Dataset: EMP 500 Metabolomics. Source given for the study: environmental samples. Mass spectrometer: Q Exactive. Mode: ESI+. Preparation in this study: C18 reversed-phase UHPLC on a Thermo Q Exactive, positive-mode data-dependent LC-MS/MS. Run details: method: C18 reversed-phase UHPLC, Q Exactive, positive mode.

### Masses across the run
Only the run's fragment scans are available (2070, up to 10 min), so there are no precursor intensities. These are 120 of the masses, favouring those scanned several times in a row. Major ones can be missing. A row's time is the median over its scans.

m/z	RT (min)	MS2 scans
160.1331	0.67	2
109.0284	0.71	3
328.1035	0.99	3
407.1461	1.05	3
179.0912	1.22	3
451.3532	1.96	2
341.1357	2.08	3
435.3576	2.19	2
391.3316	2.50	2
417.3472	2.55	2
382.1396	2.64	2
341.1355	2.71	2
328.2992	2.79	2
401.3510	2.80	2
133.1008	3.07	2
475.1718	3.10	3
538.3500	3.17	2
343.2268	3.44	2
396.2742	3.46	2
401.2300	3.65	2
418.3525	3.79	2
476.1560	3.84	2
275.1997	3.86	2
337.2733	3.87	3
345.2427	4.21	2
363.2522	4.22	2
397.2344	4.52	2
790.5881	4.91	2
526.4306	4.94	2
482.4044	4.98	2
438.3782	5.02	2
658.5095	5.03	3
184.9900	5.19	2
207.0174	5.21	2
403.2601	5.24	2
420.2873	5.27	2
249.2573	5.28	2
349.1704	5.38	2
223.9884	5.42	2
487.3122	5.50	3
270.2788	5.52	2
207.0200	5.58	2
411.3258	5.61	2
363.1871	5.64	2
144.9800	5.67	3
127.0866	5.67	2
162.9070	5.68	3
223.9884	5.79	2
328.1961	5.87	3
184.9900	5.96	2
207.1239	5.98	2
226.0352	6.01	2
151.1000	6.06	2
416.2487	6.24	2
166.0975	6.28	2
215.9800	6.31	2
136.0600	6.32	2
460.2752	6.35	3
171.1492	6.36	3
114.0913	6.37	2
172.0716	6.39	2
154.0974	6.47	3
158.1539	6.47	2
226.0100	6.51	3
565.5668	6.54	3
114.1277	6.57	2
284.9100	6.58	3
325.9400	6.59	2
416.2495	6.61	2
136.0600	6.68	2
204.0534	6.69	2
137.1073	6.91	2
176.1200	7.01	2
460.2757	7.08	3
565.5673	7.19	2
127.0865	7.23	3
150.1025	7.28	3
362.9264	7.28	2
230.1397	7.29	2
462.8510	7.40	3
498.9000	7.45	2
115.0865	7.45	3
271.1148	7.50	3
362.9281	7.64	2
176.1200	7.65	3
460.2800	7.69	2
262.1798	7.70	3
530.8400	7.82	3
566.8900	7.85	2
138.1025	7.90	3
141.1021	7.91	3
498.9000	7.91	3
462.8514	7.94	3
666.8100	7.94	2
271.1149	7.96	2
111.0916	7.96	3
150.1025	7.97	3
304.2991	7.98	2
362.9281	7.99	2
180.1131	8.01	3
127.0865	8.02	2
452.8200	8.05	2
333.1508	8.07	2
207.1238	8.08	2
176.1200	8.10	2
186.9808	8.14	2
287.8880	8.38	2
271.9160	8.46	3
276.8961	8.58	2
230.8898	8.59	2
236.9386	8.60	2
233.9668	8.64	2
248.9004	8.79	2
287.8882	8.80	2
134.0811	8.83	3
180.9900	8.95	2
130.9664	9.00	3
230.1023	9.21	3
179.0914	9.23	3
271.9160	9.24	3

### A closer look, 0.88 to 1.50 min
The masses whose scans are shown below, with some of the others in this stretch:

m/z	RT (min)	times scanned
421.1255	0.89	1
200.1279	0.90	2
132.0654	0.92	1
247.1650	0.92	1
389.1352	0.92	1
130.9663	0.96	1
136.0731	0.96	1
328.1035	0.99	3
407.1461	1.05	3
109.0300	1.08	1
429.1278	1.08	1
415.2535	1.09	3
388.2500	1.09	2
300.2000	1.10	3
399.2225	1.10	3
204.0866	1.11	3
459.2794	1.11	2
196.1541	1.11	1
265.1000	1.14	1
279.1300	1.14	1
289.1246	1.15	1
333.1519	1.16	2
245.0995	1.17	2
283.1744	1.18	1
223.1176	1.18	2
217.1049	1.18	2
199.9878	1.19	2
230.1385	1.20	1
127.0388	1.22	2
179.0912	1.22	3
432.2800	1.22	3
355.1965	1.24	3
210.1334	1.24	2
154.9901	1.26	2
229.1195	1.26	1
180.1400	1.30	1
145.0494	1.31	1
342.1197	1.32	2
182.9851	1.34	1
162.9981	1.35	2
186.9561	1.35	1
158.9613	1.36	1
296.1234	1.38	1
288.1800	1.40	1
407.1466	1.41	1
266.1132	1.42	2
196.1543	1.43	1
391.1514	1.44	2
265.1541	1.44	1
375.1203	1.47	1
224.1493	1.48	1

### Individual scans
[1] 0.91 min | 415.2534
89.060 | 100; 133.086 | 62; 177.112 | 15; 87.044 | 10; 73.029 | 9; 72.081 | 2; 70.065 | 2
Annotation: Formula C18H38O10, ion [M+H]+. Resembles Nonaethylene glycol (OCCOCCOCCOCCOCCOCCOCCOCCOCCO) but not peak for peak; possibly an isomer.
Peak formulas, by exact mass: 87.044 C4H7O2+; 89.060 C4H9O2+; 133.086 C6H13O3+; 177.112 C8H17O4+

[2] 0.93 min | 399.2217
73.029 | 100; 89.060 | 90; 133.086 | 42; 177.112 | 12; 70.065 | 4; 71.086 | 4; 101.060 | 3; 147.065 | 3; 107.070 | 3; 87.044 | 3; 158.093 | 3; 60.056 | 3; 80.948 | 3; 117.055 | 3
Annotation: Likely formula C17H34O10 ([M+H]+, ion C17H35O10+). Confidence 0.93.
Peak formulas, by exact mass: 71.086 C5H11+; 73.029 C3H5O2+; 89.060 C4H9O2+; 133.086 C6H13O3+; 177.112 C8H17O4+
Possible structures for C17H34O10 [M+H]+ (probability): 0.17 O=COCCOCCOCCOCCOCCOCCOCCOCCO (in silico); 0.15 O=C(O)CCOCCOCCOCCOCCOCCOCCOCCO; 0.68 none of these

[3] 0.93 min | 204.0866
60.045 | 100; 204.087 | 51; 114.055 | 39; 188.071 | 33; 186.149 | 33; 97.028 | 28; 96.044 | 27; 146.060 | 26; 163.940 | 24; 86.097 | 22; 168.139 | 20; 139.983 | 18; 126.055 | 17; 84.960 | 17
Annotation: Ion formula C8H14NO5+; adduct and structure open. Confidence 1.00.
Peak formulas, by exact mass: 60.045 C2H6NO+; 86.097 C5H12N+; 96.044 C5H6NO+; 97.028 C5H5O2+; 114.055 C5H8NO2+ (C3H6O3 lost); 126.055 C6H8NO2+ (C2H6O3 lost); 204.087 C8H14NO5+ (precursor)

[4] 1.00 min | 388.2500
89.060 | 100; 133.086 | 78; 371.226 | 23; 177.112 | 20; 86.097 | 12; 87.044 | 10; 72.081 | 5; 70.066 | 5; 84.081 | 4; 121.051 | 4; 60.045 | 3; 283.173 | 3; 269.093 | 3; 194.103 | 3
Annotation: Small ions: 133.086 C6H13O3+, 89.060 C4H9O2+, 87.044 C4H7O2+, 86.097 C5H12N+, 72.081 C4H10N+, 70.066 C4H8N+. Often a marker: 133.086 (polyethylene glycol unit), 89.060 (polyethylene glycol unit); isomers are possible. Ranked ion formulas (unconfirmed): C20H38NO4S+ 0.39. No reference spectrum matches.

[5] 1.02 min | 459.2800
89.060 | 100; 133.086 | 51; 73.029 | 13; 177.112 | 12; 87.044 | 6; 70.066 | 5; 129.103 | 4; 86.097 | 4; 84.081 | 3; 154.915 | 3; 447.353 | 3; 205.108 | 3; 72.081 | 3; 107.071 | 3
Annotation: [M+H]+ of C20H42O11; best candidate, uncertain: decaethylene glycol, OCCOCCOCCOCCOCCOCCOCCOCCOCCOCCO. Confidence 0.66. Likely class: Organooxygen compounds.
Peak formulas, by exact mass: 73.029 C3H5O2+; 87.044 C4H7O2+; 89.060 C4H9O2+; 133.086 C6H13O3+; 177.112 C8H17O4+
Possible structures for C20H42O11 [M+H]+ (probability): 0.66 decaethylene glycol, OCCOCCOCCOCCOCCOCCOCCOCCOCCOCCO; 0.34 none of these

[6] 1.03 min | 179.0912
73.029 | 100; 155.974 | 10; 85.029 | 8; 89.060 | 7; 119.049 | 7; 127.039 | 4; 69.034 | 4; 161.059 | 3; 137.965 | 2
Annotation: Tentative composition C7H15O5+. This spectrum alone may not be enough to confirm it. Confidence 0.83.
Peak formulas, by exact mass: 73.029 C3H5O2+; 85.029 C4H5O2+; 89.060 C4H9O2+ (C3H6O3 lost)
Possible structures for C7H14O5 [M+H]+ (probability): 0.13 2-ethoxyoxane-3,4,5-triol, CCOC1OCC(O)C(O)C1O; 0.03 5,6-dimethoxyoxane-3,4-diol, COC1OCC(O)C(O)C1OC; 0.84 none of these

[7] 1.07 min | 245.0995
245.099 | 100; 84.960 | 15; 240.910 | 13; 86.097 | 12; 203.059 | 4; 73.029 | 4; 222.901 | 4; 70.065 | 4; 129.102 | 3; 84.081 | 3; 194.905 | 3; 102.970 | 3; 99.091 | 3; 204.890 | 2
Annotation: Small ions: 129.102 C6H13N2O+, 99.091 C5H11N2+, 86.097 C5H12N+, 84.081 C5H10N+, 73.029 C3H5O2+, 70.065 C4H8N+. Often a marker: 86.097 (leucine or isoleucine immonium), 84.081 (lysine or pipecolate immonium), 70.065 (proline immonium); isomers are possible. Formula: undetermined. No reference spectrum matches.

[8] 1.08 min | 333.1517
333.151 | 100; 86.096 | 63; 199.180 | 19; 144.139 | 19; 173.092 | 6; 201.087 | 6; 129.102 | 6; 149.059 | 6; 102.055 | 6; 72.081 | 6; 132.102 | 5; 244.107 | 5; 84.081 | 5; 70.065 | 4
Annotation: Small ions: 173.092 C7H13N2O3+, 144.139 C8H18NO+, 132.102 C6H14NO2+, 129.102 C6H13N2O+, 102.055 C4H8NO2+, 86.096 C5H12N+, 84.081 C5H10N+, 72.081 C4H10N+, 70.065 C4H8N+. Often a marker: 86.096 (leucine or isoleucine immonium); isomers are possible. Formula: undetermined. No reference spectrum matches.

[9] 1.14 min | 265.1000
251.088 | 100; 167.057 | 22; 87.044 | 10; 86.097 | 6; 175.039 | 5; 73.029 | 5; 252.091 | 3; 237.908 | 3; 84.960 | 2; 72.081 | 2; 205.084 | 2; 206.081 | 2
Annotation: Small ions: 87.044 C4H7O2+, 86.097 C5H12N+. Formula: undetermined. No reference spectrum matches.

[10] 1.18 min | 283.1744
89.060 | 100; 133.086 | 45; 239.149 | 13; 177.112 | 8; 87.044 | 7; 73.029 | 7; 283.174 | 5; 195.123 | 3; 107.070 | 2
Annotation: Neutral formula C12H26O7 ([M+H]+); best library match Hexaethylene glycol, SMILES OCCOCCOCCOCCOCCOCCO. Belongs to Organic oxygen compounds / Organooxygen compounds.
Peak formulas, by exact mass: 87.044 C4H7O2+; 89.060 C4H9O2+; 133.086 C6H13O3+; 177.112 C8H17O4+; 195.123 C8H19O5+ (C4H8O2 lost); 239.149 C10H23O6+ (C2H4O lost); 283.174 C12H27O7+ (precursor)

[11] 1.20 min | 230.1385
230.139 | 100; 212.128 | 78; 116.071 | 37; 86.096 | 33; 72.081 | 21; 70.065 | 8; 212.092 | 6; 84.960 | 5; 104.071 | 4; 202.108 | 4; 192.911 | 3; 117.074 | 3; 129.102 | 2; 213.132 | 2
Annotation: Likely formula C11H19NO4 ([M+H]+, ion C11H20NO4+). Confidence 0.83. Likely class: Carboxylic acids and derivatives.
Peak formulas, by exact mass: 70.065 C4H8N+; 72.081 C4H10N+; 86.096 C5H12N+; 104.071 C4H10NO2+; 116.071 C5H10NO2+; 202.108 C9H16NO4+ (C2H4 lost); 212.128 C11H18NO3+ (H2O lost); 230.139 C11H20NO4+ (precursor)

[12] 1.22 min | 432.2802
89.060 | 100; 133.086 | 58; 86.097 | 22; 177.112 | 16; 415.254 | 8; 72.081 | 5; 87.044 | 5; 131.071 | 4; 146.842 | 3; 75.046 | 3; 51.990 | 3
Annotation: Ion formula C18H42NO10+; adduct and structure open. Confidence 1.00.
Peak formulas, by exact mass: 87.044 C4H7O2+; 89.060 C4H9O2+; 133.086 C6H13O3+; 177.112 C8H17O4+; 415.254 C18H39O10+ (NH3 lost)

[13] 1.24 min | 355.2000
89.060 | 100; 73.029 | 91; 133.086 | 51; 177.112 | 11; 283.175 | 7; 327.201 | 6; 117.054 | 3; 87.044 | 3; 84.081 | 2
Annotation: Small ions: 133.086 C6H13O3+, 89.060 C4H9O2+, 73.029 C3H5O2+. Often a marker: 133.086 (polyethylene glycol unit), 89.060 (polyethylene glycol unit); isomers are possible. Ranked ion formulas (unconfirmed): C17H33NaO4P+ 0.14. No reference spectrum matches.

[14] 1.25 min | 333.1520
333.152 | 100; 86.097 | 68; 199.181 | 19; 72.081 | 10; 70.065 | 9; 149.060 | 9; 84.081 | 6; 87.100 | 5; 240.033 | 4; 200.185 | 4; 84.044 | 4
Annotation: Small ions: 86.097 C5H12N+, 84.081 C5H10N+, 84.044 C4H6NO+, 72.081 C4H10N+, 70.065 C4H8N+. Often a marker: 86.097 (leucine or isoleucine immonium); isomers are possible. Formula: undetermined. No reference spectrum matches.

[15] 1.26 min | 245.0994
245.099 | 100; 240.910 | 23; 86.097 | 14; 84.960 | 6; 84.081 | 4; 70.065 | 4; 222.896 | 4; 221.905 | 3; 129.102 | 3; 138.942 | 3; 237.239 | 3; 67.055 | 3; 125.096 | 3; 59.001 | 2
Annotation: Small ions: 129.102 C6H13N2O+, 86.097 C5H12N+, 84.081 C5H10N+, 70.065 C4H8N+, 67.055 C5H7+. Often a marker: 86.097 (leucine or isoleucine immonium), 84.081 (lysine or pipecolate immonium), 70.065 (proline immonium); isomers are possible. Formula: undetermined. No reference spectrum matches.

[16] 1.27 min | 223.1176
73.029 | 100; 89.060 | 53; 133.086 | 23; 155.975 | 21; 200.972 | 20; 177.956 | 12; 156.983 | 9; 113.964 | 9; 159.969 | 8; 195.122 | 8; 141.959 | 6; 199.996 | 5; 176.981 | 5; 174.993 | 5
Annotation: [M+H]+ of C9H18O6; best candidate, uncertain: 2-[2-[2-(2-hydroxyethoxy)ethoxy]ethoxy]ethyl formate, O=COCCOCCOCCOCCO. Confidence 0.50. Likely class: Carboxylic acids and derivatives.
Peak formulas, by exact mass: 73.029 C3H5O2+; 89.060 C4H9O2+; 133.086 C6H13O3+ (C3H6O3 lost); 195.122 C8H19O5+ (CO lost)
Possible structures for C9H18O6 [M+H]+ (probability): 0.50 2-[2-[2-(2-hydroxyethoxy)ethoxy]ethoxy]ethyl formate, O=COCCOCCOCCOCCO; 0.50 none of these

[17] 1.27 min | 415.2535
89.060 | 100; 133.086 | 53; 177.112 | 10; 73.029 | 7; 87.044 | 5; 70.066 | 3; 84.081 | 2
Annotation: [M+H]+ of C18H38O10. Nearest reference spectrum Nonaethylene glycol, OCCOCCOCCOCCOCCOCCOCCOCCOCCO; the fit is partial, so an isomer is as likely. Belongs to Organooxygen compounds.
Peak formulas, by exact mass: 87.044 C4H7O2+; 89.060 C4H9O2+; 133.086 C6H13O3+; 177.112 C8H17O4+

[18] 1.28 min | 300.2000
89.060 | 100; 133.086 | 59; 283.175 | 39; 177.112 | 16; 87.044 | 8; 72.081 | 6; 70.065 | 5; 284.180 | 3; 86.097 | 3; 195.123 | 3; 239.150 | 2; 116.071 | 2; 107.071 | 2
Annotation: C12H26O7, seen as [M+NH4]+; assigned to Hexaethylene glycol, OCCOCCOCCOCCOCCOCCO. Confidence 0.93.
Peak formulas, by exact mass: 87.044 C4H7O2+; 89.060 C4H9O2+; 133.086 C6H13O3+; 283.175 C12H27O7+ (NH3 lost)
Possible structures for C12H26O7 [M+NH4]+ (probability): 0.93 Hexaethylene glycol, OCCOCCOCCOCCOCCOCCO; 0.07 none of these

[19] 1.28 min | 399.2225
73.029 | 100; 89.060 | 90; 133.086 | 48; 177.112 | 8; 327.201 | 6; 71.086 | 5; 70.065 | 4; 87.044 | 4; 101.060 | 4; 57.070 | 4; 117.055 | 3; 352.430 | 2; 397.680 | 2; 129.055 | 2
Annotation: Likely formula C17H34O10 ([M+H]+, ion C17H35O10+). Confidence 0.93.
Peak formulas, by exact mass: 71.086 C5H11+; 73.029 C3H5O2+; 89.060 C4H9O2+; 133.086 C6H13O3+; 177.112 C8H17O4+; 327.201 C14H31O8+ (C3H4O2 lost)
Possible structures for C17H34O10 [M+H]+ (probability): 0.17 O=COCCOCCOCCOCCOCCOCCOCCOCCO (in silico); 0.15 O=C(O)CCOCCOCCOCCOCCOCCOCCOCCO; 0.68 none of these

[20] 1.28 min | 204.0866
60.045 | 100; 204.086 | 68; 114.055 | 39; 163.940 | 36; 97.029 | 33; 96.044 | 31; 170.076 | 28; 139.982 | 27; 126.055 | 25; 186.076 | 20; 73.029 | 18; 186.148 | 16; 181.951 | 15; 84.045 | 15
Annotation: Ion formula C8H14NO5+; adduct and structure open. Confidence 0.99.
Peak formulas, by exact mass: 60.045 C2H6NO+; 73.029 C3H5O2+; 84.045 C4H6NO+; 96.044 C5H6NO+; 97.029 C5H5O2+; 114.055 C5H8NO2+ (C3H6O3 lost); 126.055 C6H8NO2+ (C2H6O3 lost); 186.076 C8H12NO4+ (H2O lost); 204.086 C8H14NO5+ (precursor)
Possible structures (probability): 0.07 CC(=O)NC1C(O)C(O)OC(CO)C1O as [M+H-H2O]+; 0.06 CC(=O)NC1C(O)C2COC(O2)C1O as [M+H]+; 0.87 none of these

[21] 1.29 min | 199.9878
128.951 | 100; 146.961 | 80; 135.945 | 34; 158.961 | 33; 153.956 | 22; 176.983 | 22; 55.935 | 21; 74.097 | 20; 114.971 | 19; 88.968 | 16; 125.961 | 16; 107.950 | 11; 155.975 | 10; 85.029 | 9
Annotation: Reads as inorganic or metal-containing ion. Confidence 0.80.

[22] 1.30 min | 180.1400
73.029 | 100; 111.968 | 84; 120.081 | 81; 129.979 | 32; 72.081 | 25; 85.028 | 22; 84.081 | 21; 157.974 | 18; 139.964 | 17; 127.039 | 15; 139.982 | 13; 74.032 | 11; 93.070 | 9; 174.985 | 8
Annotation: Small ions: 120.081 C8H10N+, 93.070 C7H9+, 84.081 C5H10N+, 72.081 C4H10N+. Often a marker: 120.081 (phenylalanine immonium), 84.081 (lysine or pipecolate immonium); isomers are possible. Formula: undetermined. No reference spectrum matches.

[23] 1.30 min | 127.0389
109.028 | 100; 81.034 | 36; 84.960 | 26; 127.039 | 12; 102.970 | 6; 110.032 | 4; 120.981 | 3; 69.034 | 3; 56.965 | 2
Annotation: Ion formula C6H7O3+; adduct and structure open. Confidence 1.00.
Peak formulas, by exact mass: 81.034 C5H5O+ (CH2O2 lost); 109.028 C6H5O2+ (H2O lost); 127.039 C6H7O3+ (precursor)

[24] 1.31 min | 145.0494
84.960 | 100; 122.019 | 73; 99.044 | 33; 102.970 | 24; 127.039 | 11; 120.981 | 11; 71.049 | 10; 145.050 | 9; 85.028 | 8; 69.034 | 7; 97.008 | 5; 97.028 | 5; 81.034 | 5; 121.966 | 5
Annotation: Tentative composition C6H9O4+. Much of the strong signal is not assigned to this ion.

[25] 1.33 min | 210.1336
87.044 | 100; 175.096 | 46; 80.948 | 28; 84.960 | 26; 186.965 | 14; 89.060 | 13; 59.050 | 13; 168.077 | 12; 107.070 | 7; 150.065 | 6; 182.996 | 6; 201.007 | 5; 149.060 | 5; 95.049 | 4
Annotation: Likely formula C8H16O5 ([M+NH4]+, ion C8H20NO5+). Confidence 0.97.
Peak formulas, by exact mass: 59.050 C3H7O+; 87.044 C4H7O2+; 89.060 C4H9O2+; 95.049 C6H7O+; 107.070 C4H11O3+; 175.096 C8H15O4+ (H2O + NH3 lost)
Possible structures for C8H16O5 [M+NH4]+ (probability): 0.09 2-[2-[2-(2-hydroxyethoxy)ethoxy]ethoxy]acetaldehyde, O=CCOCCOCCOCCO; 0.09 2-(2-hydroxyethoxy)ethyl 4-hydroxybutanoate, O=C(CCCO)OCCOCCO; 0.82 none of these

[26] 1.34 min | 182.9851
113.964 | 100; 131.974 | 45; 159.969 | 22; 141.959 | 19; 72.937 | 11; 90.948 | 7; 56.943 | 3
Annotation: Reads as inorganic or metal-containing ion. Confidence 0.80.

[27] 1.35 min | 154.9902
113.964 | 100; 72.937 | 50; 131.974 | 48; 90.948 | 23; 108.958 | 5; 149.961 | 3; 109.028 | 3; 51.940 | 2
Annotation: Reads as inorganic or metal-containing ion. Confidence 0.80.

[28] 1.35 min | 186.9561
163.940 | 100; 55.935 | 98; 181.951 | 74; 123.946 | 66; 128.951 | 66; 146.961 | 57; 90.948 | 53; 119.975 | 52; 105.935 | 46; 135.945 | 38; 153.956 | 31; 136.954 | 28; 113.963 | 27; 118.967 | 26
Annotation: Reads as inorganic or metal-containing ion. Confidence 0.80.

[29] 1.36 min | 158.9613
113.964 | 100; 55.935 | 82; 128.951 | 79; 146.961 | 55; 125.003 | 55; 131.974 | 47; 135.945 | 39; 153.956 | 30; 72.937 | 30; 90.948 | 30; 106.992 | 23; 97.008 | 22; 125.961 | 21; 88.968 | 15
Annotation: Reads as salt cluster ion. Confidence 0.80.

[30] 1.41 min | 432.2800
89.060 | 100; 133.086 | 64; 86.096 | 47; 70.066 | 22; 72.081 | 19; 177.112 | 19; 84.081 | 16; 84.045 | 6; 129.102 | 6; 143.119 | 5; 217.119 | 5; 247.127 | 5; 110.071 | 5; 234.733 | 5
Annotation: Ion formula C18H42NO10+; adduct and structure open. Confidence 1.00. Likely class: Organooxygen compounds.
Peak formulas, by exact mass: 89.060 C4H9O2+; 133.086 C6H13O3+; 177.112 C8H17O4+

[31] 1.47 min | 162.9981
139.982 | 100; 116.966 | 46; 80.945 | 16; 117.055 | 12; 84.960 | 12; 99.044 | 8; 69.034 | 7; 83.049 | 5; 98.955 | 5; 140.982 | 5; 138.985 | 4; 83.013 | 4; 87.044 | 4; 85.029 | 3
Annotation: Reads as inorganic or metal-containing ion. A better scan would help confirm this. Confidence 0.78.

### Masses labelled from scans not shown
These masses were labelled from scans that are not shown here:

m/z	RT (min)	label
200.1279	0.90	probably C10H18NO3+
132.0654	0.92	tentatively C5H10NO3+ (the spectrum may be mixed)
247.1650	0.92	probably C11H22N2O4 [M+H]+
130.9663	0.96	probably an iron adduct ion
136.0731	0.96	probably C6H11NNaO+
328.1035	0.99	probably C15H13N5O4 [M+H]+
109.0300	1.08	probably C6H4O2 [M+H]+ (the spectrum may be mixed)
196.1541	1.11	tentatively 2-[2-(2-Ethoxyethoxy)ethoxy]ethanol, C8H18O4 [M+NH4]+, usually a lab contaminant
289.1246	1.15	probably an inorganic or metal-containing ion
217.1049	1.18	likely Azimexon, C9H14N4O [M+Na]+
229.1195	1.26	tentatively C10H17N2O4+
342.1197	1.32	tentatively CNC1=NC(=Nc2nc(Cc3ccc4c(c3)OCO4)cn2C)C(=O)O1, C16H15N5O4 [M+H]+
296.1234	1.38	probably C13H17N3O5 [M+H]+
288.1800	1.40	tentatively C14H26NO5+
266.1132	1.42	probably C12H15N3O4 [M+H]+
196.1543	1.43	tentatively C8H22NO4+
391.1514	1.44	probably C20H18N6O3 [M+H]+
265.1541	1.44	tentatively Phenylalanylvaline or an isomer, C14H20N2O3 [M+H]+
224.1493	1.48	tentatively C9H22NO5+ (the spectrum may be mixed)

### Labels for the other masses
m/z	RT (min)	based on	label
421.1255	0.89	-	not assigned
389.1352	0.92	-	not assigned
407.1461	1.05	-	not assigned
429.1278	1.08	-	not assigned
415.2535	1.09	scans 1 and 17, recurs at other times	tentatively Nonaethylene glycol or an isomer, C18H38O10 [M+H]+, usually a lab contaminant (perhaps background, or a peak's tail)
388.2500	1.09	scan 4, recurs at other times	not assigned (perhaps background, or a peak's tail)
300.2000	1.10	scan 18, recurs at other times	Hexaethylene glycol, C12H26O7 [M+NH4]+, usually a lab contaminant (perhaps background, or a peak's tail)
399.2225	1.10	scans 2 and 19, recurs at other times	probably C17H34O10 [M+H]+ (perhaps background, or a peak's tail)
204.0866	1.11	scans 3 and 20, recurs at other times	C8H14NO5+ (perhaps background, or a peak's tail)
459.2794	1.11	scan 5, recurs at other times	tentatively decaethylene glycol, C20H42O11 [M+H]+, usually a lab contaminant (perhaps background, or a peak's tail)
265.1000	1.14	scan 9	not assigned
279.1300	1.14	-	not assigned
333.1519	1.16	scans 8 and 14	not assigned
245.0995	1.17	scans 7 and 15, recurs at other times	not assigned (perhaps background, or a peak's tail)
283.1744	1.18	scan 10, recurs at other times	putatively Hexaethylene glycol, C12H26O7 [M+H]+, usually a lab contaminant (perhaps background, or a peak's tail)
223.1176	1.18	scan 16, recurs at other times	tentatively 2-[2-[2-(2-hydroxyethoxy)ethoxy]ethoxy]ethyl formate, C9H18O6 [M+H]+, usually a lab contaminant (perhaps background, or a peak's tail)
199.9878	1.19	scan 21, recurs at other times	probably an inorganic or metal-containing ion (perhaps background, or a peak's tail)
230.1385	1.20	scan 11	probably C11H19NO4 [M+H]+
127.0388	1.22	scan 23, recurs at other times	C6H7O3+ (perhaps background, or a peak's tail)
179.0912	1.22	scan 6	tentatively C7H15O5+
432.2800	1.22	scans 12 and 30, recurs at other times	C18H42NO10+ (perhaps background, or a peak's tail)
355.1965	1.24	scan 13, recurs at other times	not assigned (perhaps background, or a peak's tail)
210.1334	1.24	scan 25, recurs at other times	probably C8H16O5 [M+NH4]+ (perhaps background, or a peak's tail)
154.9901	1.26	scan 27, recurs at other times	probably an inorganic or metal-containing ion (perhaps background, or a peak's tail)
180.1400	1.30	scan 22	not assigned
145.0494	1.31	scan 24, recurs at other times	tentatively C6H9O4+ (the spectrum may be mixed) (perhaps background, or a peak's tail)
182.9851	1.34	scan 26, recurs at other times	probably an inorganic or metal-containing ion (perhaps background, or a peak's tail)
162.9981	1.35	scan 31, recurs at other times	probably an inorganic or metal-containing ion (perhaps background, or a peak's tail)
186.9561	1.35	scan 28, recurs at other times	probably an inorganic or metal-containing ion (perhaps background, or a peak's tail)
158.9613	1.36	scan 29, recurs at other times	probably a salt cluster ion (perhaps background, or a peak's tail)
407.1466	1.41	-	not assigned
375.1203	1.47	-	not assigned